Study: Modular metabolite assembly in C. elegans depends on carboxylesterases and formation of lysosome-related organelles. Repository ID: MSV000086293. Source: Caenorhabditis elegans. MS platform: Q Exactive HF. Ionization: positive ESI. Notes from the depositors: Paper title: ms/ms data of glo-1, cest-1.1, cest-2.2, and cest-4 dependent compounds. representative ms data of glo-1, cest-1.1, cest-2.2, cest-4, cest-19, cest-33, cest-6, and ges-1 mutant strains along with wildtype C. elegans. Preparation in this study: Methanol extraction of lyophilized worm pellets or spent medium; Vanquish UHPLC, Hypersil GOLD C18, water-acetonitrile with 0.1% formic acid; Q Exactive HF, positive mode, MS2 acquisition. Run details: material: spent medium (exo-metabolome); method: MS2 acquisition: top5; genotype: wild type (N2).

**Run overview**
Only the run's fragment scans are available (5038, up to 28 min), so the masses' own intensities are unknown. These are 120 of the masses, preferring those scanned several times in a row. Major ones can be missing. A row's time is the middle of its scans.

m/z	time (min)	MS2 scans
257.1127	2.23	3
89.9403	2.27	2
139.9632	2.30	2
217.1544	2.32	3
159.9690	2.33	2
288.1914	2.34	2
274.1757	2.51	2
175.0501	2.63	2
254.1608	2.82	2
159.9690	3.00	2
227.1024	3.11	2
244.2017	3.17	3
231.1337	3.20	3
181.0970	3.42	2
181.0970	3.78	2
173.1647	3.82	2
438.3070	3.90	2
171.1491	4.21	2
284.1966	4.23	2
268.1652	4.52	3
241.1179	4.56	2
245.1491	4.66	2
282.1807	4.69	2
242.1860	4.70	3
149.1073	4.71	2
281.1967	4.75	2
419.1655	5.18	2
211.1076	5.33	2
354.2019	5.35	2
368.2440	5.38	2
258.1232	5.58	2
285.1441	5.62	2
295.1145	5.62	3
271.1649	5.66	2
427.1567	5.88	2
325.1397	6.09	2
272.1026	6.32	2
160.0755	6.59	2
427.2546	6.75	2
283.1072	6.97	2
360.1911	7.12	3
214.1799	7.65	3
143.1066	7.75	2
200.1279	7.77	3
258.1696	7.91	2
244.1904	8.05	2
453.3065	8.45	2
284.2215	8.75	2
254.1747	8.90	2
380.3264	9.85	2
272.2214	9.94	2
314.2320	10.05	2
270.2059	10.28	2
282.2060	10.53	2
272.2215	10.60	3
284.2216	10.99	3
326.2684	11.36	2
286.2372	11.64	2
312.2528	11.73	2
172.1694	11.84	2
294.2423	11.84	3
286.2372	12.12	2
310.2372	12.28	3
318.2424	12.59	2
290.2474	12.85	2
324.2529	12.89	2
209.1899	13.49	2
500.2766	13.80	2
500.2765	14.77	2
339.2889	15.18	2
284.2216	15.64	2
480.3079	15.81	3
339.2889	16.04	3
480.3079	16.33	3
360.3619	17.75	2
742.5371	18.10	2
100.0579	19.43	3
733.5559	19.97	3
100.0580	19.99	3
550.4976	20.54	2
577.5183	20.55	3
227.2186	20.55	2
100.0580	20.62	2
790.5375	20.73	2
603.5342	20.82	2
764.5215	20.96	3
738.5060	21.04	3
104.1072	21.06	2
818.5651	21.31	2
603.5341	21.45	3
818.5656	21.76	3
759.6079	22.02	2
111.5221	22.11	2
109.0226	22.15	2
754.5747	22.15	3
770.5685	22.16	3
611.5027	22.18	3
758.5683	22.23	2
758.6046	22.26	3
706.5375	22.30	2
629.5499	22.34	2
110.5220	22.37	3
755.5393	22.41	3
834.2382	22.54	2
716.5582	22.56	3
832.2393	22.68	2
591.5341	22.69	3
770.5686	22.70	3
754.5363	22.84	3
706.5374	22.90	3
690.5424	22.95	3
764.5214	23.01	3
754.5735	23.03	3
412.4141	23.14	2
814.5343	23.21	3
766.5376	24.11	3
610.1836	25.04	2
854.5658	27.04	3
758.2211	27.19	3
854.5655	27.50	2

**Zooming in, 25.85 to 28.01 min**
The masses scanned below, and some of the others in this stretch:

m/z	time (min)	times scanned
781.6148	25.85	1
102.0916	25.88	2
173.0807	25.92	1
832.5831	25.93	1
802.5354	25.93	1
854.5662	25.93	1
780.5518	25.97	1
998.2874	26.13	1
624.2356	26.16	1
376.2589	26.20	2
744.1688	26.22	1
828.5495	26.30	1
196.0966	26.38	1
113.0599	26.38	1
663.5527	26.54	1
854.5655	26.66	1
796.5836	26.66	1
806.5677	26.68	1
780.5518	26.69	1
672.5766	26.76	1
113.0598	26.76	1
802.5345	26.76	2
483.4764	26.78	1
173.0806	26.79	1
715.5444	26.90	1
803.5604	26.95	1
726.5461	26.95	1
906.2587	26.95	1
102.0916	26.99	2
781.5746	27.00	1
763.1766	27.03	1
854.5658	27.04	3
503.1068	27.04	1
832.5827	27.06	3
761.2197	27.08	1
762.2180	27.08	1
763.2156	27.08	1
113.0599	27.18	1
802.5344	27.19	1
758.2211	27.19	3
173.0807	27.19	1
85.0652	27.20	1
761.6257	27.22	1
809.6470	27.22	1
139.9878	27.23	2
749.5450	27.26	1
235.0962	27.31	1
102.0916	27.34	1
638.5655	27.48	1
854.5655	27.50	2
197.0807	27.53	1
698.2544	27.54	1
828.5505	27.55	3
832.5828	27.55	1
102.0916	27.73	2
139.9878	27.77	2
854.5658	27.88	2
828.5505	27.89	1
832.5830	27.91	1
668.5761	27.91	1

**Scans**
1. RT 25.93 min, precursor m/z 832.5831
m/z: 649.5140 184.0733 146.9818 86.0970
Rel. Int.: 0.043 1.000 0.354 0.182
Likely formula C48H82NO8P ([M+H]+, ion C48H83NO8P+). (p = 0.96).
Peak assignments: 86.0970 = C5H12N+ | 184.0733 = C5H15NO4P+

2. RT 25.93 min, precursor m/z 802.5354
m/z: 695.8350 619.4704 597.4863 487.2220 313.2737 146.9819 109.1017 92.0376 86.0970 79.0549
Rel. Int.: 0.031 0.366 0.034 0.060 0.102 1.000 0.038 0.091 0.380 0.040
Probably PC 36:5, C44H78NO8P, as [M+Na]+. This scan alone may not settle the call. (p = 0.85).
Peak assignments: 86.0970 = C5H12N+ | 146.9819 = C2H5NaO4P+ | 313.2737 = C19H37O3+ | 487.2220 = C25H37NaO6P+

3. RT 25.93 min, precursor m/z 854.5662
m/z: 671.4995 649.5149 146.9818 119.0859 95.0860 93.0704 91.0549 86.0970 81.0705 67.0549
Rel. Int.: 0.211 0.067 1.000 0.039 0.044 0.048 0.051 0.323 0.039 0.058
Likely formula C48H82NO8P ([M+Na]+, ion C48H82NNaO8P+). This scan alone may not settle the call. (p = 0.87).
Peak assignments: 67.0549 = C5H7+ | 86.0970 = C5H12N+ | 91.0549 = C7H7+ | 93.0704 = C7H9+ | 95.0860 = C7H11+ | 146.9818 = C2H5NaO4P+ | 671.4995 = C36H73NaO7P+

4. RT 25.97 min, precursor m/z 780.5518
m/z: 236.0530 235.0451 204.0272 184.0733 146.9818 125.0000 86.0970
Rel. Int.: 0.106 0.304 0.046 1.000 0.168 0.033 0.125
A weak lead: PC 36:5, C44H78NO8P, [M+H]+. This ion alone may not settle the call. (p = 0.66).
Peak assignments: 86.0970 = C5H12N+ | 184.0733 = C5H15NO4P+ | 204.0272 = C3H11NO7P+ | 236.0530 = C4H15NO8P+

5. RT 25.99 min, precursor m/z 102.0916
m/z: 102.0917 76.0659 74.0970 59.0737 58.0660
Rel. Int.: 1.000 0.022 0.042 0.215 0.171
Ion formula C5H12NO+; adduct and structure open. (p = 0.97). Likely class: Organonitrogen compounds.
Peak assignments: 58.0660 = C3H8N+ (C2H4O lost) | 74.0970 = C4H12N+ (CO lost) | 102.0917 = C5H12NO+ (precursor)

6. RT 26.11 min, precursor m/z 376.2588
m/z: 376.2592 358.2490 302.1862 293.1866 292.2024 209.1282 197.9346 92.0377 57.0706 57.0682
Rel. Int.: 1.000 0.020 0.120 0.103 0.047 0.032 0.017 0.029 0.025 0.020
[M+H]+ of C21H33N3O3; a weak lead is CC(C)(C)C(=O)Nc1cc(NC(=O)C(C)(C)C)cc(NC(=O)C(C)(C)C)c1 or something close to it. (p = 0.52).
Ranked candidates for C21H33N3O3 [M+H]+: CC(C)(C)C(=O)Nc1cc(NC(=O)C(C)(C)C)cc(NC(=O)C(C)(C)C)c1 (0.43) | not listed (0.57)
Peak assignments: 57.0706 = C4H9+ | 92.0377 = C5H4N2+• | 209.1282 = C11H17N2O2+ | 292.2024 = C16H26N3O2+ (C5H8O lost) | 293.1866 = C16H25N2O3+ (C5H9N lost) | 302.1862 = C17H24N3O2+ (C4H10O lost) | 358.2490 = C21H32N3O2+ (H2O lost) | 376.2592 = C21H34N3O3+ (precursor)

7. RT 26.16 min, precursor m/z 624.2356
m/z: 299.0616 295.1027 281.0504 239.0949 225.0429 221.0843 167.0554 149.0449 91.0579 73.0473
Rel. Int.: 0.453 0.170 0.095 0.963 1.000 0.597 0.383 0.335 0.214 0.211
Reads as siloxane background ion. (p = 0.95)

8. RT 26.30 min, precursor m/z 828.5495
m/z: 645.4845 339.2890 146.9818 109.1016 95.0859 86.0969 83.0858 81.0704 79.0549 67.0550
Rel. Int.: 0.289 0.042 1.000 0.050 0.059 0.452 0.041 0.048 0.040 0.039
Likely formula C46H80NO8P ([M+Na]+, ion C46H80NNaO8P+). (p = 0.86). Likely class: Glycerophospholipids.
Peak assignments: 81.0704 = C6H9+ | 83.0858 = C6H11+ | 86.0969 = C5H12N+ | 95.0859 = C7H11+ | 109.1016 = C8H13+ | 146.9818 = C2H5NaO4P+ | 339.2890 = C19H40NaO3+ | 645.4845 = C34H71NaO7P+

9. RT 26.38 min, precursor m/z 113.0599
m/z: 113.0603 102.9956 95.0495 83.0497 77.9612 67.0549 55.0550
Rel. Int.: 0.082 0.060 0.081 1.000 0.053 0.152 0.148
Ion formula C6H9O2+; adduct and structure open. (p = 0.97).
Peak assignments: 55.0550 = C4H7+ (C2H2O2 lost) | 67.0549 = C5H7+ (CH2O2 lost) | 83.0497 = C5H7O+ (CH2O lost) | 95.0495 = C6H7O+ (H2O lost) | 113.0603 = C6H9O2+ (precursor)

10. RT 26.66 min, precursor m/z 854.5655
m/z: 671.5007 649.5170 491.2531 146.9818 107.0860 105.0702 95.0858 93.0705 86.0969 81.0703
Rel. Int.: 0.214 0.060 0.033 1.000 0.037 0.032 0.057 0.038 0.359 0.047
Likely formula C48H82NO8P ([M+Na]+, ion C48H82NNaO8P+). (p = 0.90). Likely class: Glycerophospholipids.
Peak assignments: 81.0703 = C6H9+ | 86.0969 = C5H12N+ | 95.0858 = C7H11+ | 146.9818 = C2H5NaO4P+ | 671.5007 = C36H73NaO7P+

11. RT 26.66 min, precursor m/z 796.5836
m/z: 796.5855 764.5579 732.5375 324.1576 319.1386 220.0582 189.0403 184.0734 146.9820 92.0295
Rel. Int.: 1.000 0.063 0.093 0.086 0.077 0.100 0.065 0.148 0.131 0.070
Ion formula probably C45H83NO8P+.

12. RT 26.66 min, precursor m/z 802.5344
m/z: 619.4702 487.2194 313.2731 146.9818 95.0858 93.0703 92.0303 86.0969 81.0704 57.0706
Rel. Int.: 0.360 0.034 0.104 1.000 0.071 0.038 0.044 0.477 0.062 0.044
Ion formula probably C44H78NNaO8P+. (p = 0.78). Likely class: Glycerophospholipids.
Peak assignments: 57.0706 = C4H9+ | 81.0704 = C6H9+ | 86.0969 = C5H12N+ | 95.0858 = C7H11+ | 146.9818 = C2H5NaO4P+

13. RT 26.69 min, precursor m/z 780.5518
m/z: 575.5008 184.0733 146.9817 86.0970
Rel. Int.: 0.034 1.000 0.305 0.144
A weak lead: PC 36:5, C44H78NO8P, [M+H]+. (p = 0.66).
Peak assignments: 86.0970 = C5H12N+ | 184.0733 = C5H15NO4P+

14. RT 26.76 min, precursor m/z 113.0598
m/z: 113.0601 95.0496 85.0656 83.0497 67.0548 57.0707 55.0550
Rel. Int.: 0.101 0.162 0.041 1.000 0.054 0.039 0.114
Ion formula C6H9O2+; adduct and structure open. (p = 0.97).
Peak assignments: 55.0550 = C4H7+ (C2H2O2 lost) | 67.0548 = C5H7+ (CH2O2 lost) | 83.0497 = C5H7O+ (CH2O lost) | 85.0656 = C5H9O+ (CO lost) | 95.0496 = C6H7O+ (H2O lost) | 113.0601 = C6H9O2+ (precursor)

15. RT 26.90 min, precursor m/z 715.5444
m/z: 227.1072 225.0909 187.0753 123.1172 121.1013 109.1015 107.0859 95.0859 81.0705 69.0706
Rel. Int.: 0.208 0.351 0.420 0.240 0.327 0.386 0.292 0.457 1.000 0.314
Ion formula probably C51H71O2+. (p = 0.63).
Peak assignments: 69.0706 = C5H9+ | 81.0705 = C6H9+ | 95.0859 = C7H11+ | 107.0859 = C8H11+ | 109.1015 = C8H13+ | 121.1013 = C9H13+ | 123.1172 = C9H15+ | 187.0753 = C12H11O2+ | 225.0909 = C15H13O2+ | 227.1072 = C15H15O2+

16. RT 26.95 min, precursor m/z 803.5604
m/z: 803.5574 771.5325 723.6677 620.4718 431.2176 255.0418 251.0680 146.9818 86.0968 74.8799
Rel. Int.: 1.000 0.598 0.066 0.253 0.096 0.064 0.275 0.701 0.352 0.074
By mass alone: 86.0968 C5H12N+. Possible markers: 86.0968 (leucine or isoleucine immonium).

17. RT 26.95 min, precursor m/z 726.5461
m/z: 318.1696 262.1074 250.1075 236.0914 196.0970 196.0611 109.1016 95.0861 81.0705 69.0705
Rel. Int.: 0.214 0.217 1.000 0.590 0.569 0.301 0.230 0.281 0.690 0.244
By mass alone: 109.1016 C8H13+, 95.0861 C7H11+, 81.0705 C6H9+, 69.0705 C5H9+.

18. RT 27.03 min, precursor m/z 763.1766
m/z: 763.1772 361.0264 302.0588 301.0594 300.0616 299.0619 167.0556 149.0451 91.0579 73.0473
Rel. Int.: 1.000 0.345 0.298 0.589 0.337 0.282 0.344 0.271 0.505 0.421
By mass alone: 149.0451 C5H9O5+.

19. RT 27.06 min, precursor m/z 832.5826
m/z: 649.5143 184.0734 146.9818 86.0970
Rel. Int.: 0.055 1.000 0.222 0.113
Likely formula C48H82NO8P ([M+H]+, ion C48H83NO8P+). (p = 0.97). Likely class: Glycerophospholipids.
Peak assignments: 86.0970 = C5H12N+ | 184.0734 = C5H15NO4P+

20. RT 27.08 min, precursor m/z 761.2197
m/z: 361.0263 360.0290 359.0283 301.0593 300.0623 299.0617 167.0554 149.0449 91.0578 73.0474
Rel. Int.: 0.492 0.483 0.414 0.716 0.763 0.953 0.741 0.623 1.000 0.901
By mass alone: 149.0449 C5H9O5+.

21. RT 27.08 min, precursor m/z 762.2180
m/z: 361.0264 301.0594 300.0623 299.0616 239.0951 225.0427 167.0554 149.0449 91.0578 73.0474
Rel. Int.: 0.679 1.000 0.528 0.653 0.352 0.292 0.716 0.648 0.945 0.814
By mass alone: 149.0449 C5H9O5+.

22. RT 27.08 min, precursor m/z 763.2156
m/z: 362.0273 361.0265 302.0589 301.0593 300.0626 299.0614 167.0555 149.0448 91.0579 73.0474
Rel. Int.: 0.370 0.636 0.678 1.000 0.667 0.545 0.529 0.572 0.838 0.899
By mass alone: 149.0448 C5H9O5+.

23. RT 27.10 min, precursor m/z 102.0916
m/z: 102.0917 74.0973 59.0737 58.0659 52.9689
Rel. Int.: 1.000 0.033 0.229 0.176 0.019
Ion formula C5H12NO+; adduct and structure open. (p = 0.97). Likely class: Organonitrogen compounds.
Peak assignments: 58.0659 = C3H8N+ (C2H4O lost) | 74.0973 = C4H12N+ (CO lost) | 102.0917 = C5H12NO+ (precursor)

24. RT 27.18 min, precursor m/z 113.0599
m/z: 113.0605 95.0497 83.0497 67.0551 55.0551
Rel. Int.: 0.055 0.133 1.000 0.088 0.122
Ion formula C6H9O2+; adduct and structure open. (p = 0.97).
Peak assignments: 55.0551 = C4H7+ (C2H2O2 lost) | 67.0551 = C5H7+ (CH2O2 lost) | 83.0497 = C5H7O+ (CH2O lost) | 95.0497 = C6H7O+ (H2O lost) | 113.0605 = C6H9O2+ (precursor)

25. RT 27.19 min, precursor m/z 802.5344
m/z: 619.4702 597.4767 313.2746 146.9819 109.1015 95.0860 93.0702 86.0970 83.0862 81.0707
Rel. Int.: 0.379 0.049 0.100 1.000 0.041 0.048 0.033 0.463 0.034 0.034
Probably PC 36:5, C44H78NO8P, as [M+Na]+. (p = 0.89).
Peak assignments: 86.0970 = C5H12N+ | 95.0860 = C7H11+ | 109.1015 = C8H13+ | 146.9819 = C2H5NaO4P+ | 313.2746 = C19H37O3+

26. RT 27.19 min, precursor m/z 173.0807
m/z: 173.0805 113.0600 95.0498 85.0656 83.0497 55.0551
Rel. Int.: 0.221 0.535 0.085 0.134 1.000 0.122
Ion formula C8H13O4+; adduct and structure open. (p = 1.00).
Ranked candidates: (2-formyloxan-3-yl) acetate, CC(=O)OC1CCCOC1C=O as [M+H]+ (0.07) | [3-hydroxy-2-(hydroxymethyl)oxan-4-yl] acetate, CC(=O)OC1CCOC(CO)C1O as [M+H-H2O]+ (0.04) | (4,5-dihydroxy-2-methyloxan-3-yl) acetate, CC(=O)OC1C(C)OCC(O)C1O as [M+H-H2O]+ (0.03) | not listed (0.86)
Peak assignments: 55.0551 = C4H7+ | 83.0497 = C5H7O+ (C3H6O3 lost) | 85.0656 = C5H9O+ (C3H4O3 lost) | 95.0498 = C6H7O+ (C2H6O3 lost) | 113.0600 = C6H9O2+ (C2H4O2 lost) | 173.0805 = C8H13O4+ (precursor)

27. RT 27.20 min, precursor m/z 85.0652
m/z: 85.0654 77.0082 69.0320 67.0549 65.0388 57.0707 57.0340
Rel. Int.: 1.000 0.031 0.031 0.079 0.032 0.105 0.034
Likely formula C5H8O ([M+H]+, ion C5H9O+). (p = 0.76).
Ranked candidates for C5H8O [M+H]+: 2-Pentenal, CCC=CC=O (0.32) | 2-methylbicyclo[1.1.0]butan-1-ol, CC1C2CC12O (0.08) | Ethyl vinyl ketone, C=CC(=O)CC (0.07) | pent-3-en-2-one, CC=CC(C)=O (0.06) | 3-Methyl-2-butenal, CC(C)=CC=O (0.06) | not listed (0.41)
Peak assignments: 57.0340 = C3H5O+ (C2H4 lost) | 57.0707 = C4H9+ (CO lost) | 67.0549 = C5H7+ (H2O lost) | 85.0654 = C5H9O+ (precursor)

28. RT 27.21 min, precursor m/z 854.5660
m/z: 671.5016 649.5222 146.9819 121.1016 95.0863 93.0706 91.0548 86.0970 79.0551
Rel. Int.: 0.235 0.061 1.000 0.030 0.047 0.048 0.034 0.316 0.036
Likely formula C48H82NO8P ([M+Na]+, ion C48H82NNaO8P+). (p = 0.90). Likely class: Glycerophospholipids.
Peak assignments: 86.0970 = C5H12N+ | 93.0706 = C7H9+ | 95.0863 = C7H11+ | 146.9819 = C2H5NaO4P+ | 649.5222 = C43H69O4+

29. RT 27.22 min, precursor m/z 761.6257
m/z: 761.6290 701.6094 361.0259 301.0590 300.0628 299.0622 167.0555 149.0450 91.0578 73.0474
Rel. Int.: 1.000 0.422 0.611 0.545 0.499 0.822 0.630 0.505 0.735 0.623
By mass alone: 149.0450 C5H9O5+.

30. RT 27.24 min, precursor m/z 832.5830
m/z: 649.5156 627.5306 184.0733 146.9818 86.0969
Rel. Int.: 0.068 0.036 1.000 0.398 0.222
Ion formula probably C46H84NNaO8P+. (p = 0.81). Likely class: Glycerophospholipids.
Peak assignments: 86.0969 = C5H12N+ | 146.9818 = C2H5NaO4P+

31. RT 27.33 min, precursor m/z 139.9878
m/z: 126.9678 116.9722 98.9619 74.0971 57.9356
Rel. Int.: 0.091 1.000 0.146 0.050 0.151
Reads as inorganic or metal-containing ion. (p = 0.80)

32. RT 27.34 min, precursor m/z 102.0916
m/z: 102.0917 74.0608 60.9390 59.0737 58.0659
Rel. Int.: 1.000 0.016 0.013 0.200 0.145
Ion formula C5H12NO+; adduct and structure open. (p = 0.97). Likely class: Organonitrogen compounds.
Peak assignments: 58.0659 = C3H8N+ (C2H4O lost) | 74.0608 = C3H8NO+ (C2H4 lost) | 102.0917 = C5H12NO+ (precursor)

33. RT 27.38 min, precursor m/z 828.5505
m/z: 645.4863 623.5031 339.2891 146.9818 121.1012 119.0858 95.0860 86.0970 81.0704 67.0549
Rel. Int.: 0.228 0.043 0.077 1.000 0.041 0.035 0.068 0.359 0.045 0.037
Likely formula C46H80NO8P ([M+Na]+, ion C46H80NNaO8P+). (p = 0.86). Likely class: Glycerophospholipids.
Peak assignments: 81.0704 = C6H9+ | 86.0970 = C5H12N+ | 95.0860 = C7H11+ | 121.1012 = C9H13+ | 146.9818 = C2H5NaO4P+ | 339.2891 = C19H40NaO3+

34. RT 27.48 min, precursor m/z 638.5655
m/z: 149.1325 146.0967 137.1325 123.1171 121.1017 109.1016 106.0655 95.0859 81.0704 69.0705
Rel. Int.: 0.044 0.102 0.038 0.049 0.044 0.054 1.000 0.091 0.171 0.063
Ion formula probably C46H72N+. (p = 0.79).
Ranked candidates for C46H71N [M+H]+: CC(C)=CCCC(C)=CCCC(C)=CCCC(C)=CCCC(C)=CCCC(C)=CCCC(C)=CCCC(C)=CCc1ccccc1N (in silico) (0.12) | not listed (0.88)
Peak assignments: 69.0705 = C5H9+ | 81.0704 = C6H9+ | 95.0859 = C7H11+ | 106.0655 = C7H8N+ | 109.1016 = C8H13+ | 121.1017 = C9H13+ | 123.1171 = C9H15+ | 146.0967 = C10H12N+ | 149.1325 = C11H17+

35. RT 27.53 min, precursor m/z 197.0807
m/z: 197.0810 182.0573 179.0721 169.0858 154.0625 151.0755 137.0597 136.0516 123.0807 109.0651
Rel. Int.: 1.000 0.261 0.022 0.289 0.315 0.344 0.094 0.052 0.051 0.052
Likely formula C10H12O4 ([M+H]+, ion C10H13O4+). (p = 0.98).
Ranked candidates for C10H12O4 [M+H]+: 2,6-dimethoxy-3,5-dimethylcyclohexa-2,5-diene-1,4-dione, COC1=C(C)C(=O)C(C)=C(OC)C1=O (0.07) | Aurantiogliocladin, COC1=C(OC)C(=O)C(C)=C(C)C1=O (0.05) | 4,5-dimethoxy-3,6-dimethylcyclohexa-3,5-diene-1,2-dione, COC1=C(C)C(=O)C(=O)C(C)=C1OC (0.04) | not listed (0.84)
Peak assignments: 109.0651 = C7H9O+ (C3H4O3 lost) | 123.0807 = C8H11O+ (C2H2O3 lost) | 136.0516 = C8H8O2+• | 137.0597 = C8H9O2+ (C2H4O2 lost) | 151.0755 = C9H11O2+ (CH2O2 lost) | 154.0625 = C8H10O3+• | 169.0858 = C9H13O3+ (CO lost) | 182.0573 = C9H10O4+• | 197.0810 = C10H13O4+ (precursor)

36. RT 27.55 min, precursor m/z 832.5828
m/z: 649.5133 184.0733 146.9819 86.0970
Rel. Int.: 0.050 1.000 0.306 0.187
Likely formula C48H82NO8P ([M+H]+, ion C48H83NO8P+). (p = 0.96). Likely class: Glycerophospholipids.
Peak assignments: 86.0970 = C5H12N+ | 184.0733 = C5H15NO4P+

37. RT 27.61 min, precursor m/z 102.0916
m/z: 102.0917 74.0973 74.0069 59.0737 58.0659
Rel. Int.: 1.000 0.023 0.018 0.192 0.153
Ion formula C5H12NO+; adduct and structure open. (p = 0.97). Likely class: Organonitrogen compounds.
Peak assignments: 58.0659 = C3H8N+ (C2H4O lost) | 74.0973 = C4H12N+ (CO lost) | 102.0917 = C5H12NO+ (precursor)

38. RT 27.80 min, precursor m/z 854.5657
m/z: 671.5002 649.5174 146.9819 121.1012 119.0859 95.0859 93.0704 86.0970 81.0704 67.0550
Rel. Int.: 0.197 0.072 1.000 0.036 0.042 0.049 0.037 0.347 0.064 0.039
A weak lead: PC 40:7, C48H82NO8P, [M+Na]+. (p = 0.55).
Peak assignments: 81.0704 = C6H9+ | 86.0970 = C5H12N+ | 95.0859 = C7H11+ | 119.0859 = C9H11+ | 146.9819 = C2H5NaO4P+ | 671.5002 = C36H73NaO7P+

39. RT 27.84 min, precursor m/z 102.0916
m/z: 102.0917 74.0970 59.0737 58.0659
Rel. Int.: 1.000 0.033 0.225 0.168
Ion formula C5H12NO+; adduct and structure open. (p = 0.97). Likely class: Organonitrogen compounds.
Peak assignments: 58.0659 = C3H8N+ (C2H4O lost) | 74.0970 = C4H12N+ (CO lost) | 102.0917 = C5H12NO+ (precursor)

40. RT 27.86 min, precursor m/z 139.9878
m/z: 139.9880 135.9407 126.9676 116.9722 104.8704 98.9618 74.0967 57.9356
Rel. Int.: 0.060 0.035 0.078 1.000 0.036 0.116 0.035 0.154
Reads as inorganic or metal-containing ion. This scan alone may not settle the call. (p = 0.78)

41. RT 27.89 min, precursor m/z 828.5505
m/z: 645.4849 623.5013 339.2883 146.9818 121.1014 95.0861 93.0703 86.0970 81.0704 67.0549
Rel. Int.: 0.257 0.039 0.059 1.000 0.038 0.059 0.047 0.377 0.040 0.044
Likely formula C46H80NO8P ([M+Na]+, ion C46H80NNaO8P+). (p = 0.87). Likely class: Glycerophospholipids.
Peak assignments: 67.0549 = C5H7+ | 86.0970 = C5H12N+ | 93.0703 = C7H9+ | 95.0861 = C7H11+ | 146.9818 = C2H5NaO4P+ | 339.2883 = C19H40NaO3+ | 645.4849 = C34H71NaO7P+

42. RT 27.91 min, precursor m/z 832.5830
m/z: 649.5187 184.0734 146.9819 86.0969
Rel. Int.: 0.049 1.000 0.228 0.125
Likely formula C48H82NO8P ([M+H]+, ion C48H83NO8P+). (p = 0.97). Likely class: Glycerophospholipids.
Peak assignments: 86.0969 = C5H12N+ | 184.0734 = C5H15NO4P+ | 649.5187 = C36H74O7P+

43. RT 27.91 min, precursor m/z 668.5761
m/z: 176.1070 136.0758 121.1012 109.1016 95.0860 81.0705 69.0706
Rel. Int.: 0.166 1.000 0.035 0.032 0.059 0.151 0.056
Ion formula probably C47H74NO+. (p = 0.56).
Peak assignments: 69.0706 = C5H9+ | 81.0705 = C6H9+ | 95.0860 = C7H11+ | 136.0758 = C8H10NO+ | 176.1070 = C11H14NO+

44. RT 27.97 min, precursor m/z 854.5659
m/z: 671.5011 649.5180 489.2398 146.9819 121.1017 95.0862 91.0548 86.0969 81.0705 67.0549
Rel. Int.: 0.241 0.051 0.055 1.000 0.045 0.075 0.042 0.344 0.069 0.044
Likely formula C48H82NO8P ([M+Na]+, ion C48H82NNaO8P+). (p = 0.91). Likely class: Glycerophospholipids.
Peak assignments: 67.0549 = C5H7+ | 81.0705 = C6H9+ | 86.0969 = C5H12N+ | 91.0548 = C7H7+ | 95.0862 = C7H11+ | 121.1017 = C9H13+ | 146.9819 = C2H5NaO4P+ | 489.2398 = C25H39NaO6P+

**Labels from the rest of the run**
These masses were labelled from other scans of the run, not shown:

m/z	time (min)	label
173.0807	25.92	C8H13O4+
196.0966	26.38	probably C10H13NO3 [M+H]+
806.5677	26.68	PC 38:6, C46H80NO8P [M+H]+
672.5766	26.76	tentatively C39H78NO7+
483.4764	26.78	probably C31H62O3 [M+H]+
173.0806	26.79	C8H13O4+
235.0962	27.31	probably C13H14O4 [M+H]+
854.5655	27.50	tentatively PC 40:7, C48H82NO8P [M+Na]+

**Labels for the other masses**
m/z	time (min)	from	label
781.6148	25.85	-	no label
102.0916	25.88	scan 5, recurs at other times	C5H12NO+ (perhaps background, or a peak's tail)
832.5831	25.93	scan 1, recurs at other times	probably C48H82NO8P [M+H]+ (perhaps background, or a peak's tail)
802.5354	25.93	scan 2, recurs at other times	likely PC 36:5, C44H78NO8P [M+Na]+ (perhaps background, or a peak's tail)
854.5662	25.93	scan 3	probably C48H82NO8P [M+Na]+
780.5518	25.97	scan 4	tentatively PC 36:5, C44H78NO8P [M+H]+
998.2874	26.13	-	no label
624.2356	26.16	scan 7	probably a siloxane background ion
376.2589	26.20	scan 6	tentatively CC(C)(C)C(=O)Nc1cc(NC(=O)C(C)(C)C)cc(NC(=O)C(C)(C)C)c1 or an isomer, C21H33N3O3 [M+H]+, usually a lab contaminant
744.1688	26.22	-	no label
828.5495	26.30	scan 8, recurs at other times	probably C46H80NO8P [M+Na]+ (perhaps background, or a peak's tail)
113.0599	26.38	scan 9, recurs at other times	C6H9O2+ (perhaps background, or a peak's tail)
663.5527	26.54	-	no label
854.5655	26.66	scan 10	probably C48H82NO8P [M+Na]+
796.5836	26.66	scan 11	tentatively C45H83NO8P+
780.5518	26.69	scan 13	tentatively PC 36:5, C44H78NO8P [M+H]+
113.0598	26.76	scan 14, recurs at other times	C6H9O2+ (perhaps background, or a peak's tail)
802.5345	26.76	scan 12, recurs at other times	tentatively C44H78NNaO8P+ (perhaps background, or a peak's tail)
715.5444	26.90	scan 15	tentatively C51H71O2+
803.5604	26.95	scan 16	no label
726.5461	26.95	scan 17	no label
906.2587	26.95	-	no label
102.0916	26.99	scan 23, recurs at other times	C5H12NO+ (perhaps background, or a peak's tail)
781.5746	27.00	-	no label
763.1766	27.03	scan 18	no label
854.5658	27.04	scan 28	probably C48H82NO8P [M+Na]+
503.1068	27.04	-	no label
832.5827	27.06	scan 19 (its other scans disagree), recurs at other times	probably C48H82NO8P [M+H]+ (perhaps background, or a peak's tail)
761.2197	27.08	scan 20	no label
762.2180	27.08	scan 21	no label
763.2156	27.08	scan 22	no label
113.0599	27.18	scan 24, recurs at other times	C6H9O2+ (perhaps background, or a peak's tail)
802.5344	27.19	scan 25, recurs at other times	likely PC 36:5, C44H78NO8P [M+Na]+ (perhaps background, or a peak's tail)
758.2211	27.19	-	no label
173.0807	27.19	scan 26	C8H13O4+
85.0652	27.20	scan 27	probably C5H8O [M+H]+
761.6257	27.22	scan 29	no label
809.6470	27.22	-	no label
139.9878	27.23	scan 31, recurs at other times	probably an inorganic or metal-containing ion (perhaps background, or a peak's tail)
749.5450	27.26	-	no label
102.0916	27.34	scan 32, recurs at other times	C5H12NO+ (perhaps background, or a peak's tail)
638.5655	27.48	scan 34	tentatively C46H72N+
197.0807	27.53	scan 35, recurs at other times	probably C10H12O4 [M+H]+ (perhaps background, or a peak's tail)
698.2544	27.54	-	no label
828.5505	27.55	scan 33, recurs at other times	probably C46H80NO8P [M+Na]+ (perhaps background, or a peak's tail)
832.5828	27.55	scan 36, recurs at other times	probably C48H82NO8P [M+H]+ (perhaps background, or a peak's tail)
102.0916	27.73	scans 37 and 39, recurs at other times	C5H12NO+ (perhaps background, or a peak's tail)
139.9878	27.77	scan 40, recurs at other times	probably an inorganic or metal-containing ion (perhaps background, or a peak's tail)
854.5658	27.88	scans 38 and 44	tentatively PC 40:7, C48H82NO8P [M+Na]+
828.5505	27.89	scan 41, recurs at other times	probably C46H80NO8P [M+Na]+ (perhaps background, or a peak's tail)
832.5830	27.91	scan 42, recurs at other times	probably C48H82NO8P [M+H]+ (perhaps background, or a peak's tail)
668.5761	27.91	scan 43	tentatively C47H74NO+